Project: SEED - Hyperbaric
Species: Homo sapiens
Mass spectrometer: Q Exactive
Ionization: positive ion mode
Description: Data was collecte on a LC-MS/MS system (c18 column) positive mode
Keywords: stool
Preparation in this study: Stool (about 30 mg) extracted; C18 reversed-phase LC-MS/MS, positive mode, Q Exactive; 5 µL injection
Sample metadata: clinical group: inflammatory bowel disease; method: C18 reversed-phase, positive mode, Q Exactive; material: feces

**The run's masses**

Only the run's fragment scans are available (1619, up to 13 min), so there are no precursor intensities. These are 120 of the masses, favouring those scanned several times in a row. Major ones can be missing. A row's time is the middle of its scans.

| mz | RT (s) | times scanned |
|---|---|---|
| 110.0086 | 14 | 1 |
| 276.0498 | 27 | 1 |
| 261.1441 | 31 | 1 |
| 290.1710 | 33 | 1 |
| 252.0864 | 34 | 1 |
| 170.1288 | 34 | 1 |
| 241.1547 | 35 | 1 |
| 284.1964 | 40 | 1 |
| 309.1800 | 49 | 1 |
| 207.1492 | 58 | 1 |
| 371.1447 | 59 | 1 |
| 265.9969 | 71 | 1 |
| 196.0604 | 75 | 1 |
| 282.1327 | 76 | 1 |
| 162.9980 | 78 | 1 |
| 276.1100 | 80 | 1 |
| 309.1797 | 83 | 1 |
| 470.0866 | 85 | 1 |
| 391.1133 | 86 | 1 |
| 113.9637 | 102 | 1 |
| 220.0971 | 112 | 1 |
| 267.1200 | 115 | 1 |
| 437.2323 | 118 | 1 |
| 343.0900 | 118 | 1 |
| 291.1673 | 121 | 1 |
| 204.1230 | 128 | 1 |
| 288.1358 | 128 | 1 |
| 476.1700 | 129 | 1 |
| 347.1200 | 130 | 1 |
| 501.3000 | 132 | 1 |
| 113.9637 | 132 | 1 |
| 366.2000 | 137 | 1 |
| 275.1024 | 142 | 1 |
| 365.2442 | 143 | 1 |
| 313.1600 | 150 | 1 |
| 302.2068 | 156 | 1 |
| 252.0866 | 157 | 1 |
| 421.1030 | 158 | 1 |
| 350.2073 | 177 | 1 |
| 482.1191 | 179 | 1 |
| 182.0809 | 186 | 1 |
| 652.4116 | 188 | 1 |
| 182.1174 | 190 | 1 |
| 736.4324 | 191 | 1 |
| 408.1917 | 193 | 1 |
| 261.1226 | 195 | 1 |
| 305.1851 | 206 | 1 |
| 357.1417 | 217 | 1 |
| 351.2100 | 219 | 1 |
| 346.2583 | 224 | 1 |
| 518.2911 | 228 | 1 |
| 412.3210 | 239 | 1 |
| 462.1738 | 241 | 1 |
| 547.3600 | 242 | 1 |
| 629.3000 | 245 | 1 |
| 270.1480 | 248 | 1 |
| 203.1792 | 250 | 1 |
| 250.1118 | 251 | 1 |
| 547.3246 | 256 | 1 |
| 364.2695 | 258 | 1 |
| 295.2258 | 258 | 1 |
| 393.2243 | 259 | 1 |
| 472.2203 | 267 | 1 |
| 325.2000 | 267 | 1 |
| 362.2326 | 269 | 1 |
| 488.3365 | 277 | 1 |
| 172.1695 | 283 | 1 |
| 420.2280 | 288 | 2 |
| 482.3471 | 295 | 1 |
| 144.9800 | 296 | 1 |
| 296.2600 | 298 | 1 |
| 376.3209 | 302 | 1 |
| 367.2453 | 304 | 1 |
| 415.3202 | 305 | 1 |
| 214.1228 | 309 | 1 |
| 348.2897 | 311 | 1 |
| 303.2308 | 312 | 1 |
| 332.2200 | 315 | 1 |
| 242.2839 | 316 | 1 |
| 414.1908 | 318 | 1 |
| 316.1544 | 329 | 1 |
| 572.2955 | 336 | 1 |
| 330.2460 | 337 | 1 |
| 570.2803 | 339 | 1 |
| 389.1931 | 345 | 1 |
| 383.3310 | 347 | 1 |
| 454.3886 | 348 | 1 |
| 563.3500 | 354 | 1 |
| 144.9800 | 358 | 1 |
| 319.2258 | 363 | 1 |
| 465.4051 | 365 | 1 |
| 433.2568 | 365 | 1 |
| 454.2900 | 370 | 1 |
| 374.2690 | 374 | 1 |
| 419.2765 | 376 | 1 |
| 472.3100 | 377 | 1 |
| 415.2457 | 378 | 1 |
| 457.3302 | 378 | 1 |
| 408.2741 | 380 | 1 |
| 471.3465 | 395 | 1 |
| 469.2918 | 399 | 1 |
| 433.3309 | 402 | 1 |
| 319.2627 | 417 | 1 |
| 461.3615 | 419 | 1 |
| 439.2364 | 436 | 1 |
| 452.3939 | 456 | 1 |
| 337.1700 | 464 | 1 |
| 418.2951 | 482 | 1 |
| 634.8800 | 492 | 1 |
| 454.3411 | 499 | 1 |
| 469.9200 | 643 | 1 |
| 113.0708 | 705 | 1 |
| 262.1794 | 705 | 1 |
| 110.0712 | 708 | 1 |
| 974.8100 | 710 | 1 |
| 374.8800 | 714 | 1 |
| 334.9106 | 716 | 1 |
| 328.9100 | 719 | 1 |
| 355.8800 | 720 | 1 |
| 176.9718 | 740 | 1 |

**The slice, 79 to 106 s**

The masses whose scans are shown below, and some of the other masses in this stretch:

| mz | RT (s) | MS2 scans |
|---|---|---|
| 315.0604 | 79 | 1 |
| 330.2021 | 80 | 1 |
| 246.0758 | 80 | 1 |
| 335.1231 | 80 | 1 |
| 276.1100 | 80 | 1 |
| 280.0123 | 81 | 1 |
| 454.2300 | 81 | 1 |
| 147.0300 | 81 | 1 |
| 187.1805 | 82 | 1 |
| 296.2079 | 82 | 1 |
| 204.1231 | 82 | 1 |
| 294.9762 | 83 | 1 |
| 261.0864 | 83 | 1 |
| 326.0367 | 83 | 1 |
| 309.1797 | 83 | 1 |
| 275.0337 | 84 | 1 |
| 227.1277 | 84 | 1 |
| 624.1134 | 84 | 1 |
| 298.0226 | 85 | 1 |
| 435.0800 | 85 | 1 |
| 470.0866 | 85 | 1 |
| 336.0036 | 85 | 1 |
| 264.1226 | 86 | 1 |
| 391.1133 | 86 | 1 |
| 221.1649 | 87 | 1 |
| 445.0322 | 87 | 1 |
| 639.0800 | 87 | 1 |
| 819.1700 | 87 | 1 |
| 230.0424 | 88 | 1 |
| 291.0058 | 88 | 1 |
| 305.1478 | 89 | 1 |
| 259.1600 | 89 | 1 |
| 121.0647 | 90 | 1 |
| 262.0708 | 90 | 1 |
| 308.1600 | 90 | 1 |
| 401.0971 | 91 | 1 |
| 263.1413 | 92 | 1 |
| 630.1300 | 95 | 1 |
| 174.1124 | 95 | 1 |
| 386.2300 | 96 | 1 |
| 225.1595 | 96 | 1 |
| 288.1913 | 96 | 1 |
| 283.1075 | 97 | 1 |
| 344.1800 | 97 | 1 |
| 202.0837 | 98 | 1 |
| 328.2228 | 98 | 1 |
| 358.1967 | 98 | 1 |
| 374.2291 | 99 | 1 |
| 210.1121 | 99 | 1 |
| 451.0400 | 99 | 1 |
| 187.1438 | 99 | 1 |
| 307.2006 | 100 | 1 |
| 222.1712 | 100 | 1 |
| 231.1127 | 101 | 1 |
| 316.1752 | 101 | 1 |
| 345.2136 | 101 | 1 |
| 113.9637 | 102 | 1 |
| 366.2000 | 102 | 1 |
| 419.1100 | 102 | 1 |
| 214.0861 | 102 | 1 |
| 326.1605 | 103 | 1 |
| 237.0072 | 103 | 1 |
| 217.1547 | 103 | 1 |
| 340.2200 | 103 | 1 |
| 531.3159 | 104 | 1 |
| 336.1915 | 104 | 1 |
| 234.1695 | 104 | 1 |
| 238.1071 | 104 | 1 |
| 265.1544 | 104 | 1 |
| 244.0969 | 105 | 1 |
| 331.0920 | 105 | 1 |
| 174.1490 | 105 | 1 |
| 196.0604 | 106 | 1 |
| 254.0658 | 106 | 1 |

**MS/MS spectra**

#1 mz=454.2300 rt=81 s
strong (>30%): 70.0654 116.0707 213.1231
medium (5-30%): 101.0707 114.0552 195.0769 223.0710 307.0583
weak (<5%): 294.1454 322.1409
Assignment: Likely formula C20H31N5O7 ([M+H]+, ion C20H32N5O7+). Likely class: Polypeptides.
Ranked candidates for C20H31N5O7 [M+H]+: CC(=O)NC(C)C(=O)NC(CCC(N)=O)C(=O)N1CCCC1C(=O)N1CCCC1C(=O)O (in silico), p=0.22 | other, p=0.78
Peak assignments: 70.0654 = C4H8N+ | 101.0707 = C4H9N2O+ | 114.0552 = C5H8NO2+ | 116.0707 = C5H10NO2+ | 195.0769 = C9H11N2O3+ | 213.1231 = C10H17N2O3+ | 223.0710 = C10H11N2O4+ | 294.1454 = C14H20N3O4+

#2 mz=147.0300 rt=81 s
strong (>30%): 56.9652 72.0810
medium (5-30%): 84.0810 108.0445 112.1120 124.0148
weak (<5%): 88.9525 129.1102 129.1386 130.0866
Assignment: Low-mass fragments fit 108.0445 C6H6NO+.

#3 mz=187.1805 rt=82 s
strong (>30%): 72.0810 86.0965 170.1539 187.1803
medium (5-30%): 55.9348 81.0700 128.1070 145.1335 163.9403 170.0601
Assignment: Likely formula C10H22N2O ([M+H]+, ion C10H23N2O+).
Peak assignments: 72.0810 = C4H10N+ | 81.0700 = C6H9+ | 86.0965 = C5H12N+ | 128.1070 = C7H14NO+ (C3H9N lost) | 145.1335 = C7H17N2O+ (C3H6 lost) | 170.1539 = C10H20NO+ (NH3 lost) | 187.1803 = C10H23N2O+ precursor

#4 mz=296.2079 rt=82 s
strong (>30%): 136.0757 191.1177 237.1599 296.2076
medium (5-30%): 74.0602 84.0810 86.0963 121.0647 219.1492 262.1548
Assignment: Low-mass fragments fit 86.0963 C5H12N+, 84.0810 C5H10N+, 74.0602 C3H8NO+. Possible markers: 86.0963 (leucine or isoleucine immonium), 84.0810 (lysine or pipecolate immonium).

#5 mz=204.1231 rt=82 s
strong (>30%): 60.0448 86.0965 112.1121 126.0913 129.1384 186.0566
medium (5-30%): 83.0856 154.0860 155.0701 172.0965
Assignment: Composition C9H18NO4+; not identified further.
Peak assignments: 60.0448 = C2H6NO+ | 83.0856 = C6H11+ | 86.0965 = C5H12N+ | 112.1121 = C7H14N+ (C2H4O4 lost) | 126.0913 = C7H12NO+ (C2H6O3 lost) | 154.0860 = C8H12NO2+ | 155.0701 = C8H11O3+ | 172.0965 = C8H14NO3+ (CH4O lost)

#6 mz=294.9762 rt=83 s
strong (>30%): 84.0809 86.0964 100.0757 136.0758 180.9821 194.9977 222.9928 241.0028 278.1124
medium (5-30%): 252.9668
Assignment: Likely iron adduct ion: FeC10H9NO6+.

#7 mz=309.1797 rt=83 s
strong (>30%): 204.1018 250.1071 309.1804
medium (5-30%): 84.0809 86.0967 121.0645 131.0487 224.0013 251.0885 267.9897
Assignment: Likely formula C16H25N2O4 ([M]+, ion C16H25N2O4+).
Ranked candidates for C16H25N2O4 [M]+: C[N+](C)(C)CC(O)CC(=O)NC(Cc1ccccc1)C(=O)O (in silico), p=0.21 | other, p=0.79
Peak assignments: 84.0809 = C5H10N+ | 86.0967 = C5H12N+ | 121.0645 = C8H9O+ | 131.0487 = C9H7O+ | 204.1018 = C12H14NO2+ | 250.1071 = C13H16NO4+ (C3H9N lost) | 309.1804 = C16H25N2O4+ precursor

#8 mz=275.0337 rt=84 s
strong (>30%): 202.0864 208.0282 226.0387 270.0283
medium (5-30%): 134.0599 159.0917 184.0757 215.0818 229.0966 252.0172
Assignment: Unassigned.

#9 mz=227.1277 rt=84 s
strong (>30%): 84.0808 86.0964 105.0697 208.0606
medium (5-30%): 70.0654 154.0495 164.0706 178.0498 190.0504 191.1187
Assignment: Low-mass fragments fit 105.0697 C8H9+, 86.0964 C5H12N+, 84.0808 C5H10N+, 70.0654 C4H8N+. Possible markers: 86.0964 (leucine or isoleucine immonium), 84.0808 (lysine or pipecolate immonium).

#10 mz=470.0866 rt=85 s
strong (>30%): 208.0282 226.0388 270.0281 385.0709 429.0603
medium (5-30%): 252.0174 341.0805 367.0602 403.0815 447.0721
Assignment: Formula candidates: C18H20N3O10S+ 0.08.

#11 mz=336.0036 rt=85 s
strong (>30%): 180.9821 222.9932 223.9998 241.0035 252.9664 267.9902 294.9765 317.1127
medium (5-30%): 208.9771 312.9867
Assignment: Likely iron adduct ion: FeC12H12N2O6+.

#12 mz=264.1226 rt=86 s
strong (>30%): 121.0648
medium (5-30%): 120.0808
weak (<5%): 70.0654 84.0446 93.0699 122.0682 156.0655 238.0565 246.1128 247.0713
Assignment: Likely formula C14H17NO4 ([M+H]+, ion C14H18NO4+).
Ranked candidates for C14H17NO4 [M+H]+: O=C(O)CC=CCC(=O)NCCc1ccc(O)cc1 (in silico), p=0.16 | other, p=0.84
Peak assignments: 120.0808 = C8H10N+ | 121.0648 = C8H9O+

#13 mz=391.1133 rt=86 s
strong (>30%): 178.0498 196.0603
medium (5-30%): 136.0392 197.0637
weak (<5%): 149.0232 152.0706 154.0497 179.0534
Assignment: Composition C18H19N2O8+; not identified further. Likely class: Benzene and substituted derivatives.
Peak assignments: 136.0392 = C7H6NO2+ | 178.0498 = C9H8NO3+ | 196.0603 = C9H10NO4+

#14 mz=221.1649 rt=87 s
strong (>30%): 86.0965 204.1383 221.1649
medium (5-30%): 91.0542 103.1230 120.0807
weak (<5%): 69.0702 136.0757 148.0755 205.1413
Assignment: Likely formula C13H20N2O ([M+H]+, ion C13H21N2O+). Likely class: Benzene and substituted derivatives.
Ranked candidates for C13H20N2O [M+H]+: N-(5-aminopentyl)-2-phenylacetamide, NCCCCCNC(=O)Cc1ccccc1 (in silico), p=0.23 | other, p=0.77
Peak assignments: 86.0965 = C5H12N+ | 91.0542 = C7H7+ | 103.1230 = C5H15N2+ | 120.0807 = C8H10N+ | 204.1383 = C13H18NO+ (NH3 lost) | 221.1649 = C13H21N2O+ precursor

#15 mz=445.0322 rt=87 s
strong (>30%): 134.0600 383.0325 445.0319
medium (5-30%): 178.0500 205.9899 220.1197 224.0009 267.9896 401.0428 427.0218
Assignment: Losses from the precursor: H2O to 427.0218, CO2 to 401.0428.

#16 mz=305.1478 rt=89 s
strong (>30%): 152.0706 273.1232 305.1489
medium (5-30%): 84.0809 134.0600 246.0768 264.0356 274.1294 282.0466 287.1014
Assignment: Likely formula C16H20N2O4 ([M+H]+, ion C16H21N2O4+).
Peak assignments: 84.0809 = C5H10N+ | 134.0600 = C8H8NO+ | 152.0706 = C8H10NO2+ | 246.0768 = C13H12NO4+ (C3H9N lost) | 273.1232 = C15H17N2O3+ (CH4O lost) | 305.1489 = C16H21N2O4+ precursor

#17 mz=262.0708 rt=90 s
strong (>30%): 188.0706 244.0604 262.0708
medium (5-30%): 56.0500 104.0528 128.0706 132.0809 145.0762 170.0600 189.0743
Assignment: Likely formula C13H11NO5 ([M+H]+, ion C13H12NO5+).
Ranked candidates for C13H11NO5 [M+H]+: Oxolinic acid, CCn1cc(C(=O)O)c(=O)c2cc3c(cc21)OCO3, p=0.08 | 10-hydroxy-9H-acridine-1,2,3,4-tetrol, Oc1c(O)c(O)c2c(c1O)Cc1ccccc1N2O, p=0.04 | other, p=0.88
Peak assignments: 56.0500 = C3H6N+ | 132.0809 = C9H10N+ | 170.0600 = C11H8NO+ (C2H4O4 lost) | 188.0706 = C11H10NO2+ (C2H2O3 lost) | 244.0604 = C13H10NO4+ (H2O lost) | 262.0708 = C13H12NO5+ precursor

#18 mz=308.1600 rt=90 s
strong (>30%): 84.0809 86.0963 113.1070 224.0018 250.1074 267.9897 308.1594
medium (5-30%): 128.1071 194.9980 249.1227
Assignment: Likely formula C15H21N3O4 ([M+H]+, ion C15H22N3O4+). A better scan would help confirm this.
Peak assignments: 84.0809 = C5H10N+ | 86.0963 = C5H12N+ | 113.1070 = C6H13N2+ | 128.1071 = C7H14NO+ | 249.1227 = C13H17N2O3+ (C2H5NO lost) | 250.1074 = C13H16NO4+ (C2H6N2 lost) | 308.1594 = C15H22N3O4+ precursor

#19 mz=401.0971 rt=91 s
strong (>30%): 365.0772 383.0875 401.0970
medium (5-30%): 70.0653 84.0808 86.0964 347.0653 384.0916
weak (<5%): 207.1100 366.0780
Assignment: Losses from the precursor: H2O to 383.0875, 2 H2O to 365.0772, 3 H2O to 347.0653. Formula candidates: C19H17N2O8+ 0.76. Top candidate: [M+H]+ of C19H16N2O8. Assuming C19H17N2O8+: fragments: 383.0875 C19H15N2O7+, 365.0772 C19H13N2O6+, 347.0653 C19H11N2O5+, 84.0808 C5H10N+, 70.0653 C4H8N+.

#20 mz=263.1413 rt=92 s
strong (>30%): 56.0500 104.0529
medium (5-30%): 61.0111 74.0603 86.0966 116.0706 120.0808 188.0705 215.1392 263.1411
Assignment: Likely formula C11H22N2O3S ([M+H]+, ion C11H23N2O3S+). Likely class: Carboxylic acids and derivatives.
Peak assignments: 56.0500 = C3H6N+ | 61.0111 = C2H5S+ | 74.0603 = C3H8NO+ | 86.0966 = C5H12N+ | 104.0529 = C4H10NS+ | 116.0706 = C5H10NO2+ | 120.0808 = C8H10N+ | 215.1392 = C10H19N2O3+ (CH4S lost) | 263.1411 = C11H23N2O3S+ precursor

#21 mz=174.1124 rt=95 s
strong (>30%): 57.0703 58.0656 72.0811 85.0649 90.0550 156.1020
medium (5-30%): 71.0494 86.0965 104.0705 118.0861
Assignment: Likely formula C8H15NO3 ([M+H]+, ion C8H16NO3+). Likely class: Carboxylic acids and derivatives.
Peak assignments: 57.0703 = C4H9+ | 58.0656 = C3H8N+ | 71.0494 = C4H7O+ | 72.0811 = C4H10N+ | 85.0649 = C5H9O+ (C3H7NO2 lost) | 86.0965 = C5H12N+ (C3H4O3 lost) | 90.0550 = C3H8NO2+ (C5H8O lost) | 104.0705 = C4H10NO2+ (C4H6O lost) | 118.0861 = C5H12NO2+ (C3H4O lost) | 156.1020 = C8H14NO2+ (H2O lost)

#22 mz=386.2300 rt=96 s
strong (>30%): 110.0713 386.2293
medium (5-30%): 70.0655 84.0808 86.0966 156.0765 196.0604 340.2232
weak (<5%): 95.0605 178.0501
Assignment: Tentative composition C18H32N3O6+. Likely class: Carboxylic acids and derivatives.
Peak assignments: 70.0655 = C4H8N+ | 84.0808 = C5H10N+ | 86.0966 = C5H12N+ | 95.0605 = C5H7N2+ | 110.0713 = C5H8N3+ | 156.0765 = C6H10N3O2+ | 178.0501 = C9H8NO3+ | 196.0604 = C9H10NO4+ | 340.2232 = C17H30N3O4+ (CH2O2 lost) | 386.2293 = C18H32N3O6+ precursor

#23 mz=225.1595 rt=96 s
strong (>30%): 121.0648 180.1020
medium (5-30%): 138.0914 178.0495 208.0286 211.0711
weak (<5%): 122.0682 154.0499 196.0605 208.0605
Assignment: Composition C12H21N2O2+; not identified further. Likely class: Phenols.
Ranked candidates for C12H17NO2 [M+NH4]+: C4 0 N-Acyl Tyramine, CCCC(=O)NCCc1ccc(O)cc1, p=0.26 | other, p=0.74
Peak assignments: 121.0648 = C8H9O+ | 138.0914 = C8H12NO+ (C4H9NO lost) | 180.1020 = C10H14NO2+ (C2H7N lost)

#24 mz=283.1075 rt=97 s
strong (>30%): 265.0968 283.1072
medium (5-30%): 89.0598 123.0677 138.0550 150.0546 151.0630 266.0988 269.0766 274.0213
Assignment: Composition C16H15N2O3+; not identified further.
Peak assignments: 123.0677 = C7H9NO+• | 138.0550 = C7H8NO2+ | 150.0546 = C8H8NO2+ | 265.0968 = C16H13N2O2+ (H2O lost) | 283.1072 = C16H15N2O3+ precursor

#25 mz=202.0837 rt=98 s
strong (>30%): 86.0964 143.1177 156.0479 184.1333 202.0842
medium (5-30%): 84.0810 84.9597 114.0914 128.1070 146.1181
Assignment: Tentative composition C10H13NNaO2+. Another ion of the same compound would help confirm this.

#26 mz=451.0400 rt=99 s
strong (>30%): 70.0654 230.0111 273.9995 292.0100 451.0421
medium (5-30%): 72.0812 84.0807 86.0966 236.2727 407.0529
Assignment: Low-mass fragments fit 86.0966 C5H12N+, 84.0807 C5H10N+, 72.0812 C4H10N+, 70.0654 C4H8N+. Possible markers: 70.0654 (proline immonium).

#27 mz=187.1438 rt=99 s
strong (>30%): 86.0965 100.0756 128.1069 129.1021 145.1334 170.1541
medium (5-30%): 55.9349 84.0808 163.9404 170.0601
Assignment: Likely formula C9H18N2O2 ([M+H]+, ion C9H19N2O2+). Likely class: Carboxylic acids and derivatives.
Ranked candidates for C9H18N2O2 [M+H]+: N-(5-acetamidopentyl)acetamide, CC(=O)NCCCCCNC(C)=O, p=0.45 | other, p=0.55
Peak assignments: 84.0808 = C5H10N+ | 86.0965 = C5H12N+ | 100.0756 = C5H10NO+ (C4H9NO lost) | 128.1069 = C7H14NO+ (C2H5NO lost) | 129.1021 = C6H13N2O+ (C3H6O lost) | 145.1334 = C7H17N2O+ (C2H2O lost)

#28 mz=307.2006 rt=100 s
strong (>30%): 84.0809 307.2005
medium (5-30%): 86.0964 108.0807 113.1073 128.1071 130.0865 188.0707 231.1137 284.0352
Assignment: Tentative composition C17H27N2O3+. This spectrum alone may not be enough to confirm it.
Peak assignments: 84.0809 = C5H10N+ | 86.0964 = C5H12N+ | 108.0807 = C7H10N+ | 113.1073 = C6H13N2+ | 128.1071 = C7H14NO+ | 130.0865 = C6H12NO2+ | 307.2005 = C17H27N2O3+ precursor

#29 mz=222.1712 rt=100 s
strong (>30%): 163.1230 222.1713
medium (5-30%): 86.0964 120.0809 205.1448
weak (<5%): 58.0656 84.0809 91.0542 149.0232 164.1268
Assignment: Likely formula C11H19N5 ([M+H]+, ion C11H20N5+).
Peak assignments: 84.0809 = C5H10N+ | 86.0964 = C5H12N+ | 120.0809 = C8H10N+ | 163.1230 = C10H15N2+ (CH5N3 lost) | 205.1448 = C11H17N4+ (NH3 lost) | 222.1713 = C11H20N5+ precursor

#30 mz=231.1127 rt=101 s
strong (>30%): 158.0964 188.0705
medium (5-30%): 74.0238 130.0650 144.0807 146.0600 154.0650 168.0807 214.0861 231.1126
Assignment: Putatively Tetrahydroharman-3-carboxylic acid (C13H14N2O2, [M+H]+): CC1NC(C(=O)O)Cc2c1[nH]c1ccccc21. Belongs to Harmala alkaloids.
Peak assignments: 74.0238 = C2H4NO2+ | 130.0650 = C9H8N+ indolylmethyl (quinolinium) | 144.0807 = C10H10N+ (C3H5NO2 lost) | 146.0600 = C9H8NO+ (C4H7NO lost) | 154.0650 = C11H8N+ (C2H7NO2 lost) | 158.0964 = C11H12N+ (C2H3NO2 lost) | 168.0807 = C12H10N+ (CH5NO2 lost) | 188.0705 = C11H10NO2+ (C2H5N lost) | 214.0861 = C13H12NO2+ (NH3 lost) | 231.1126 = C13H15N2O2+ precursor

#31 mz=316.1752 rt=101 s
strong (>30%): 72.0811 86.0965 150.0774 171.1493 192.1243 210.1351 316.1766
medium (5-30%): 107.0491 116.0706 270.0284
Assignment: Composition C15H26NO6+; not identified further. A better scan would help confirm this.

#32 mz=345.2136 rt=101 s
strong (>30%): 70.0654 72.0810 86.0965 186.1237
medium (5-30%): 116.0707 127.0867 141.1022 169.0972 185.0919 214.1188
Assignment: Likely formula C15H28N4O5 ([M+H]+, ion C15H29N4O5+).
Ranked candidates for C15H28N4O5 [M+H]+: Asn-Val-Ile, CCC(C)C(NC(=O)C(NC(=O)C(N)CC(N)=O)C(C)C)C(=O)O, p=0.11 | Asn-Val-Leu, CC(C)CC(NC(=O)C(NC(=O)C(N)CC(N)=O)C(C)C)C(=O)O, p=0.05 | other, p=0.84
Peak assignments: 70.0654 = C4H8N+ | 72.0810 = C4H10N+ | 86.0965 = C5H12N+ | 116.0707 = C5H10NO2+ | 127.0867 = C6H11N2O+ | 141.1022 = C7H13N2O+ | 169.0972 = C8H13N2O2+ | 185.0919 = C8H13N2O3+ | 186.1237 = C8H16N3O2+ | 214.1188 = C9H16N3O3+

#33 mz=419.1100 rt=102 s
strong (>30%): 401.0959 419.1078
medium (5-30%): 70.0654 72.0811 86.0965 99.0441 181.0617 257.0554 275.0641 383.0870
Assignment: Low-mass fragments fit 99.0441 C5H7O2+, 86.0965 C5H12N+, 72.0811 C4H10N+, 70.0654 C4H8N+. Possible markers: 86.0965 (leucine or isoleucine immonium), 70.0654 (proline immonium).

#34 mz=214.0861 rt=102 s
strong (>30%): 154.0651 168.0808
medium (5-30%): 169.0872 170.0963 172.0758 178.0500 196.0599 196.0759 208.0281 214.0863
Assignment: Comes out with scan 30, and the two masses fit one molecule, C13H14N2O2, as [M+H]+ there and [M+H-NH3]+ here. So this ion is probably C13H12NO2+.
Peak assignments: 154.0651 = C11H8N+ (C2H4O2 lost) | 168.0808 = C12H10N+ (CH2O2 lost) | 170.0963 = C12H12N+ (CO2 lost) | 172.0758 = C11H10NO+ (C2H2O lost) | 196.0759 = C13H10NO+ (H2O lost) | 214.0863 = C13H12NO2+ precursor

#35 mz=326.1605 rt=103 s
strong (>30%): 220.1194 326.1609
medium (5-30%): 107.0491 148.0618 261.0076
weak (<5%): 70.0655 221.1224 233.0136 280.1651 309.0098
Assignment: Tentative composition C17H20N5O2+.
Ranked candidates for C17H19N5O2 [M+H]+: 4-[[[9-(oxan-2-yl)purin-6-yl]amino]methyl]phenol, Oc1ccc(CNc2ncnc3c2ncn3C2CCCCO2)cc1, p=0.43 | 2-[[[9-(oxan-2-yl)purin-6-yl]amino]methyl]phenol, Oc1ccccc1CNc1ncnc2c1ncn2C1CCCCO1, p=0.03 | other, p=0.54
Peak assignments: 107.0491 = C7H7O+ | 148.0618 = C6H6N5+ | 220.1194 = C10H14N5O+ | 326.1609 = C17H20N5O2+ precursor

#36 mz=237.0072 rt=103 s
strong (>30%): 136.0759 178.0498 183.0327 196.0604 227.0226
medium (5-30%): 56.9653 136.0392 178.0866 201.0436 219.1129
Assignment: Unknown.

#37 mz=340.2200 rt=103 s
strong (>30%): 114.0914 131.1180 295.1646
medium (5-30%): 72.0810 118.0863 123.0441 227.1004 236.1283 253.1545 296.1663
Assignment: Low-mass fragments fit 131.1180 C6H15N2O+, 123.0441 C7H7O2+, 118.0863 C5H12NO2+, 114.0914 C6H12NO+, 72.0810 C4H10N+.

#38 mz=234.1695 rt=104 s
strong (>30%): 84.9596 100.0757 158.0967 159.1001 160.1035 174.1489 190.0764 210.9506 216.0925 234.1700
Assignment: Tentative composition C11H24NO4+. Much of the strong signal is not assigned to this ion.

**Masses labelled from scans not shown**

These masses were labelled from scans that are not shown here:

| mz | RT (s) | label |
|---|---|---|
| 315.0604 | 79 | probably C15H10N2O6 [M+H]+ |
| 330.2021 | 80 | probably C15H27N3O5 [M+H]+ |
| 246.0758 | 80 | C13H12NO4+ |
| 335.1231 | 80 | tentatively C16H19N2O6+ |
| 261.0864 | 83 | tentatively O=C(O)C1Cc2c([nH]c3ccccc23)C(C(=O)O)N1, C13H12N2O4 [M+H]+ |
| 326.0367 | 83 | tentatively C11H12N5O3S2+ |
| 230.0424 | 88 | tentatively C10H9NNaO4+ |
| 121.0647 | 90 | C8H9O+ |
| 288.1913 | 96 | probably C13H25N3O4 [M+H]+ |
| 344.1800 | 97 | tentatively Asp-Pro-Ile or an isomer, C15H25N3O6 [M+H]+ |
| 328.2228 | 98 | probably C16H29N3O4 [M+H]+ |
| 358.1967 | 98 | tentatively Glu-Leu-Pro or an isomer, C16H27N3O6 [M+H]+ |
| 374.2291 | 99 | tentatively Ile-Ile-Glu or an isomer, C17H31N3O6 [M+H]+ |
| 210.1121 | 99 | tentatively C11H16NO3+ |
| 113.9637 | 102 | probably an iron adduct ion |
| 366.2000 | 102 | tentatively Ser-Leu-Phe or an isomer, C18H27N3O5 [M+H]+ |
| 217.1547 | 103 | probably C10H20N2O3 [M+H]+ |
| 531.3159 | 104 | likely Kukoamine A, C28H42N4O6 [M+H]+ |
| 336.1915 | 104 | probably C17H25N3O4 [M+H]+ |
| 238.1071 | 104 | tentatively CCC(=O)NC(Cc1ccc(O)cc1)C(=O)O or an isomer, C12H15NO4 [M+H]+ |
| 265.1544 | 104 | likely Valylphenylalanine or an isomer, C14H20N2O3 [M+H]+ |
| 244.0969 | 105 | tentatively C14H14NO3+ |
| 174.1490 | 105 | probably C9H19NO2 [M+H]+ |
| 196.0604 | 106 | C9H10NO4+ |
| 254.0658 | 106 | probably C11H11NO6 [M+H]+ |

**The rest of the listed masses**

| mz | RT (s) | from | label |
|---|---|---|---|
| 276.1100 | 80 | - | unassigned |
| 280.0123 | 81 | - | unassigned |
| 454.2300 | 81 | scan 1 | probably C20H31N5O7 [M+H]+ |
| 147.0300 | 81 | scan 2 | unassigned |
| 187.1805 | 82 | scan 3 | probably C10H22N2O [M+H]+ |
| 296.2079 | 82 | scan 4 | unassigned |
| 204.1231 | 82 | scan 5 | C9H18NO4+ |
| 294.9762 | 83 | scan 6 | probably an iron adduct ion |
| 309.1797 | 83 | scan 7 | probably C16H25N2O4 [M]+ |
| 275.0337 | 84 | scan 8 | unassigned |
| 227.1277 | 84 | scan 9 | unassigned |
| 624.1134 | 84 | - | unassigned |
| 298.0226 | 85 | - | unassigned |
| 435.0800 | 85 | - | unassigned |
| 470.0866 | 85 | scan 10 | unassigned |
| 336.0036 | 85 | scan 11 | probably an iron adduct ion |
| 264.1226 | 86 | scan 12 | probably C14H17NO4 [M+H]+ |
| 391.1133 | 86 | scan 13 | C18H19N2O8+ |
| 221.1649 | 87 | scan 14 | probably C13H20N2O [M+H]+ |
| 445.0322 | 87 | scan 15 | unassigned |
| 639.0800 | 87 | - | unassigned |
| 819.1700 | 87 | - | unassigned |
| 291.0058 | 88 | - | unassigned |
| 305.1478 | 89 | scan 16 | probably C16H20N2O4 [M+H]+ |
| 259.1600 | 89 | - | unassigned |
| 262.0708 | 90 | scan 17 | probably C13H11NO5 [M+H]+ |
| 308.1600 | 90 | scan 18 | probably C15H21N3O4 [M+H]+ |
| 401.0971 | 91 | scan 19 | unassigned |
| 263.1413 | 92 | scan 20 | probably C11H22N2O3S [M+H]+ |
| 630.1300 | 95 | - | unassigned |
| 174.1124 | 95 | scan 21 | probably C8H15NO3 [M+H]+ |
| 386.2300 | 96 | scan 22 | tentatively C18H32N3O6+ |
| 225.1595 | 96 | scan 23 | C12H21N2O2+ |
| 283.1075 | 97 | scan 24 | C16H15N2O3+ |
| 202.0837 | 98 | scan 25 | tentatively C10H13NNaO2+ |
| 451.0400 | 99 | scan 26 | unassigned |
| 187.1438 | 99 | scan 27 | probably C9H18N2O2 [M+H]+ |
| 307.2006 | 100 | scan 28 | tentatively C17H27N2O3+ |
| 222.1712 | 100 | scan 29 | probably C11H19N5 [M+H]+ |
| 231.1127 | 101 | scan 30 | putatively Tetrahydroharman-3-carboxylic acid, C13H14N2O2 [M+H]+ |
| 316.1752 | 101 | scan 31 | probably C15H26NO6+ |
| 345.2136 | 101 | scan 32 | probably C15H28N4O5 [M+H]+ |
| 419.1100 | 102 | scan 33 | unassigned |
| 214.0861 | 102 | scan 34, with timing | probably [M+H-NH3]+ of the molecule that gives 231.1127 (putatively Tetrahydroharman-3-carboxylic acid) |
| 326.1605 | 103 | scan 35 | tentatively C17H20N5O2+ |
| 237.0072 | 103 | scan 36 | unassigned |
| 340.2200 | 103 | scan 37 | unassigned |
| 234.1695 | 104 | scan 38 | tentatively C11H24NO4+ (the spectrum may be mixed) |
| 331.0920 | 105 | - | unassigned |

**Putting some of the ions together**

- At 101 s, 2 masses probably come from one molecule, putatively Tetrahydroharman-3-carboxylic acid (C13H14N2O2): 231.1127 [M+H]+ and 214.0861 [M+H-NH3]+.